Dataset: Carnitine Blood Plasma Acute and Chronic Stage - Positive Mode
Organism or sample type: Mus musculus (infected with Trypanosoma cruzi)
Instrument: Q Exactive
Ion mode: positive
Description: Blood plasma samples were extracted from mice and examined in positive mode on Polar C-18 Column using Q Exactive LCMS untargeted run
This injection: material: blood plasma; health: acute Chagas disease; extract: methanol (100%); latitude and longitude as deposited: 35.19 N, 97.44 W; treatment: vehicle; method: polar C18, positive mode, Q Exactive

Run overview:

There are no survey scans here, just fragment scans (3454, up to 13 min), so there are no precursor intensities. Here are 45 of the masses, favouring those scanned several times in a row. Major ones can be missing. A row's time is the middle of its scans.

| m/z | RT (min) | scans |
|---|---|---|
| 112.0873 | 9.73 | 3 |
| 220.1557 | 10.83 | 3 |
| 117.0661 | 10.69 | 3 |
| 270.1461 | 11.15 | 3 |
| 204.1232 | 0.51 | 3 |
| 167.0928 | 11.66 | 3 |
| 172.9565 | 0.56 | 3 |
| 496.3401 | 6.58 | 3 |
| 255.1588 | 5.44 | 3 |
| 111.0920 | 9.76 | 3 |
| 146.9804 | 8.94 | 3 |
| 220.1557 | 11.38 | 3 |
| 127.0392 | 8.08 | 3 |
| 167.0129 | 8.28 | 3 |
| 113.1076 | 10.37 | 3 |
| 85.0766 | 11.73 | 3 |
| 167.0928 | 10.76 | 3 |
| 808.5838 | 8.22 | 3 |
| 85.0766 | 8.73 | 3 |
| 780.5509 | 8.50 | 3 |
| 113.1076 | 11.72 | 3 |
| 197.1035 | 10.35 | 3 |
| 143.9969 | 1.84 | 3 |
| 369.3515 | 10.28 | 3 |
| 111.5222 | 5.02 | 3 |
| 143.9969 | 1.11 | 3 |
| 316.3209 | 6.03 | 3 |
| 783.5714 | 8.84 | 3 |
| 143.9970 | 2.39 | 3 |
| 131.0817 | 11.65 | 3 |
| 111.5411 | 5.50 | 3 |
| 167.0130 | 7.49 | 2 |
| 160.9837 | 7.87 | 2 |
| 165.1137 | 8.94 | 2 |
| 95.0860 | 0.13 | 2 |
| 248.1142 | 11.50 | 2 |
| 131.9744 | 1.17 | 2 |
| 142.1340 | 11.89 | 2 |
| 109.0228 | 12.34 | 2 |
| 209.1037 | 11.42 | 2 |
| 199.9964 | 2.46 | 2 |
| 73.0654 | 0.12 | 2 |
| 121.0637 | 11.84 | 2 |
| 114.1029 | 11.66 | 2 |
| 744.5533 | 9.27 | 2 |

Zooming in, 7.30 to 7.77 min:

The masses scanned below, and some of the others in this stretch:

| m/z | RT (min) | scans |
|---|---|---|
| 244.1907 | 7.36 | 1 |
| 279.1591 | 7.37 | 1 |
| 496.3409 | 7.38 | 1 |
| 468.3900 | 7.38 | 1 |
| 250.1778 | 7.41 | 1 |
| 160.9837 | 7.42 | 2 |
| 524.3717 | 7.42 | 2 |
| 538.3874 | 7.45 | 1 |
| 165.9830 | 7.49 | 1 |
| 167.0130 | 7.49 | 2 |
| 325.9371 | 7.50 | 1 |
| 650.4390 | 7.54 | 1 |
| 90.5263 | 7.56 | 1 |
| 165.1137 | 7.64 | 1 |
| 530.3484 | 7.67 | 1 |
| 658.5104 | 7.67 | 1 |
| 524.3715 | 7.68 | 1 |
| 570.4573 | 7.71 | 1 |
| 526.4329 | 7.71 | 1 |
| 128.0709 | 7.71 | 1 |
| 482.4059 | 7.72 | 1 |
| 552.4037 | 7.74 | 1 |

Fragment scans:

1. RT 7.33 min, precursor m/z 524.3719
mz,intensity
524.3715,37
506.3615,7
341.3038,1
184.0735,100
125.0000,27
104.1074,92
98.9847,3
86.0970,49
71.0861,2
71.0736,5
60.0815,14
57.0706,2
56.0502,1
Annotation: lysophosphatidylcholine; LPC 18:0; C26H54NO7P; [M+H]+.
Assigned peaks:
  524.3715 C26H55NO7P+ precursor
  506.3615 C26H53NO6P+
  184.0735 C5H15NO4P+
  125.0000 C2H6O4P+
  104.1074 C5H14NO+
  86.0970 C5H12N+
  60.0815 C3H10N+

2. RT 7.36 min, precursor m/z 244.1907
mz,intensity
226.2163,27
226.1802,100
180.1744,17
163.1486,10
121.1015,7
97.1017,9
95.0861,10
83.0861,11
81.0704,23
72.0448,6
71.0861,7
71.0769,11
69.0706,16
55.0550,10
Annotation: C13H26NO3+; most likely C13H25NO3 as [M+H]+. No structure assigned. Estimated probability 0.85.
Structure candidates for C13H25NO3 [M+H]+, most likely first:
  CN(C)C(=O)CCCCCCCCCC(=O)O (in silico) (0.09)
  N-Undecanoylglycine, CCCCCCCCCCC(=O)NCC(=O)O (0.04)
  12-formamidododecanoic acid, O=CNCCCCCCCCCCCC(=O)O (0.04)
  12-(methylamino)-12-oxododecanoic acid, CNC(=O)CCCCCCCCCCC(=O)O (0.03)
  none of these (0.80)
Assigned peaks:
  226.1802 C13H24NO2+
  180.1744 C12H22N+
  163.1486 C12H19+
  121.1015 C9H13+
  97.1017 C7H13+
  95.0861 C7H11+
  83.0861 C6H11+
  81.0704 C6H9+
  72.0448 C3H6NO+
  71.0861 C5H11+
  69.0706 C5H9+
  55.0550 C4H7+

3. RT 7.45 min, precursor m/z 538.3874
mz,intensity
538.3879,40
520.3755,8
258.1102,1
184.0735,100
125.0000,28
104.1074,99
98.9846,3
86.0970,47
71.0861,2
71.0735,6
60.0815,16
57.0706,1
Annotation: Level 3: LPC 19:0 | C27H56NO7P | [M+H]+.
Assigned peaks:
  538.3879 C27H57NO7P+ precursor
  520.3755 C27H55NO6P+
  184.0735 C5H15NO4P+
  125.0000 C2H6O4P+
  104.1074 C5H14NO+
  86.0970 C5H12N+
  60.0815 C3H10N+

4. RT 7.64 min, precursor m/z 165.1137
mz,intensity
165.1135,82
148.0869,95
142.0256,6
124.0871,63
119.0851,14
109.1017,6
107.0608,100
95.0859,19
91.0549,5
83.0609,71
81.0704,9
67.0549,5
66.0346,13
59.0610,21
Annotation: Composition C8H13N4+; not identified further. Estimated probability 1.00.
Assigned peaks:
  165.1135 C8H13N4+ precursor
  148.0869 C8H10N3+
  124.0871 C6H10N3+
  107.0608 C6H7N2+
  83.0609 C4H7N2+
  81.0704 C6H9+
  67.0549 C5H7+
  66.0346 C4H4N+
  59.0610 C2H7N2+

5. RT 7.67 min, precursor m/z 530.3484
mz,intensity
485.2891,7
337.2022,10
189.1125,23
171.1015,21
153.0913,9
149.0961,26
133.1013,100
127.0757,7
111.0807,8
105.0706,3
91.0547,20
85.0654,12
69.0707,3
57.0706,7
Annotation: C31H48NO6+; most likely C31H44O6 as [M+NH4]+. No structure assigned. Estimated probability 0.90.
Assigned peaks:
  485.2891 C29H41O6+
  337.2022 C19H29O5+
  189.1125 C9H17O4+
  171.1015 C9H15O3+
  153.0913 C9H13O2+
  149.0961 C10H13O+
  133.1013 C10H13+
  127.0757 C7H11O2+
  111.0807 C7H11O+
  91.0547 C7H7+
  85.0654 C5H9O+
  57.0706 C4H9+

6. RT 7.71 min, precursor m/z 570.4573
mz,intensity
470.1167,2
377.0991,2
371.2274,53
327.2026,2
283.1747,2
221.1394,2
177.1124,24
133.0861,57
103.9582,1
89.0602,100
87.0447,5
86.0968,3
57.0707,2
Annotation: C29H64NO9+; most likely C29H60O9 as [M+NH4]+. No structure assigned. Estimated probability 0.96. Likely class: Organooxygen compounds.
Structure candidates for C29H60O9 [M+NH4]+, most likely first:
  CCCCCCCCCCCC(C)OCCOCCOCCOCCOCCOCCOCCOCCO (0.26)
  CCCCCCCCCCCCCOCCOCCOCCOCCOCCOCCOCCOCCO (0.14)
  CCCCCCCCCCC(CC)OCCOCCOCCOCCOCCOCCOCCOCCO (in silico) (0.04)
  CCCCCCC(CCCCCC)OCCOCCOCCOCCOCCOCCOCCOCCO (in silico) (0.03)
  none of these (0.53)
Assigned peaks:
  371.2274 C16H35O9+
  177.1124 C8H17O4+
  133.0861 C6H13O3+
  89.0602 C4H9O2+
  87.0447 C4H7O2+

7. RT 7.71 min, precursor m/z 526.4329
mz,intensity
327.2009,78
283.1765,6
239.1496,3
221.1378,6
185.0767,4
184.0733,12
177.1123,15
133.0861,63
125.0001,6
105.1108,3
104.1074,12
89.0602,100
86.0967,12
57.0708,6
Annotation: C27H60NO8+; most likely C27H56O8 as [M+NH4]+. No structure assigned. Estimated probability 0.97. Likely class: Organooxygen compounds.
Structure candidates for C27H56O8 [M+NH4]+, most likely first:
  CCCCCCCCCCCCCOCCOCCOCCOCCOCCOCCOCCO (0.19)
  CCCCCCCCCCCC(C)OCCOCCOCCOCCOCCOCCOCCO (in silico) (0.10)
  none of these (0.71)
Assigned peaks:
  327.2009 C14H31O8+
  283.1765 C12H27O7+
  57.0708 C4H9+

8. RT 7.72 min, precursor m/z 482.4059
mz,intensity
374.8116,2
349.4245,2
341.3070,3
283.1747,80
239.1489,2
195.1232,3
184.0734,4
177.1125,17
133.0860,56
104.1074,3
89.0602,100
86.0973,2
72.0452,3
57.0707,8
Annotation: C25H56NO7+; most likely C25H52O7 as [M+NH4]+. No structure assigned. Estimated probability 0.92. Likely class: Organooxygen compounds.
Structure candidates for C25H52O7 [M+NH4]+, most likely first:
  CCCCCCCCCCCCCOCCOCCOCCOCCOCCOCCO (0.28)
  CCCCCCCCCCCC(C)OCCOCCOCCOCCOCCOCCO (in silico) (0.06)
  none of these (0.66)
Assigned peaks:
  283.1747 C12H27O7+
  57.0707 C4H9+

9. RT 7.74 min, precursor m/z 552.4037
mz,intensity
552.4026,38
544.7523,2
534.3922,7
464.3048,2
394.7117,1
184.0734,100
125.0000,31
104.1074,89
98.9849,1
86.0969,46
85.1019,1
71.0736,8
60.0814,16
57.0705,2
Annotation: lysophosphatidylcholine; LPC 20:0; C28H58NO7P; [M+H]+.
Assigned peaks:
  552.4026 C28H59NO7P+ precursor
  534.3922 C28H57NO6P+
  184.0734 C5H15NO4P+
  125.0000 C2H6O4P+
  104.1074 C5H14NO+
  86.0969 C5H12N+
  60.0814 C3H10N+

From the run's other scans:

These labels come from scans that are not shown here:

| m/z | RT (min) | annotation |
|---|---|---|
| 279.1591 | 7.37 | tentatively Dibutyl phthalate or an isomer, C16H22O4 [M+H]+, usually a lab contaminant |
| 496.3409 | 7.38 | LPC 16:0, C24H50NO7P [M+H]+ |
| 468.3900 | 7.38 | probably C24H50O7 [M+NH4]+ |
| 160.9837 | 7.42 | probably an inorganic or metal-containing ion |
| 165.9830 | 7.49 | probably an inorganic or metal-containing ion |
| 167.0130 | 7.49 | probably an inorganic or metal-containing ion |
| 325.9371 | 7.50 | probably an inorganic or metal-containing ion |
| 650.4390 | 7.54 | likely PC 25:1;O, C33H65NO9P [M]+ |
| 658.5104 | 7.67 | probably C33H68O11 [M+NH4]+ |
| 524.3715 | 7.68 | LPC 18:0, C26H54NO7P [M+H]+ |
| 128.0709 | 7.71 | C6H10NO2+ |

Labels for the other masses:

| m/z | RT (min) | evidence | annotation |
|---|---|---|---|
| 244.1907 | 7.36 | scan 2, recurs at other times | probably C13H25NO3 [M+H]+ (perhaps background, or a peak's tail) |
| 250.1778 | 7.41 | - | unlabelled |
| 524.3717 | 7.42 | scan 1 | LPC 18:0, C26H54NO7P [M+H]+ |
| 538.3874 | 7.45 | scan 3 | LPC 19:0, C27H56NO7P [M+H]+ |
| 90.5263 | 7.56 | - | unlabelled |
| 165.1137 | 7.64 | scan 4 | C8H13N4+ |
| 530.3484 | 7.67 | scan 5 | probably C31H44O6 [M+NH4]+ |
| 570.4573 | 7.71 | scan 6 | probably C29H60O9 [M+NH4]+ |
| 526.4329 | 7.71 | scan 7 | probably C27H56O8 [M+NH4]+ |
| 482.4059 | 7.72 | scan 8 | probably C25H52O7 [M+NH4]+ |
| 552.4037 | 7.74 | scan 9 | LPC 20:0, C28H58NO7P [M+H]+ |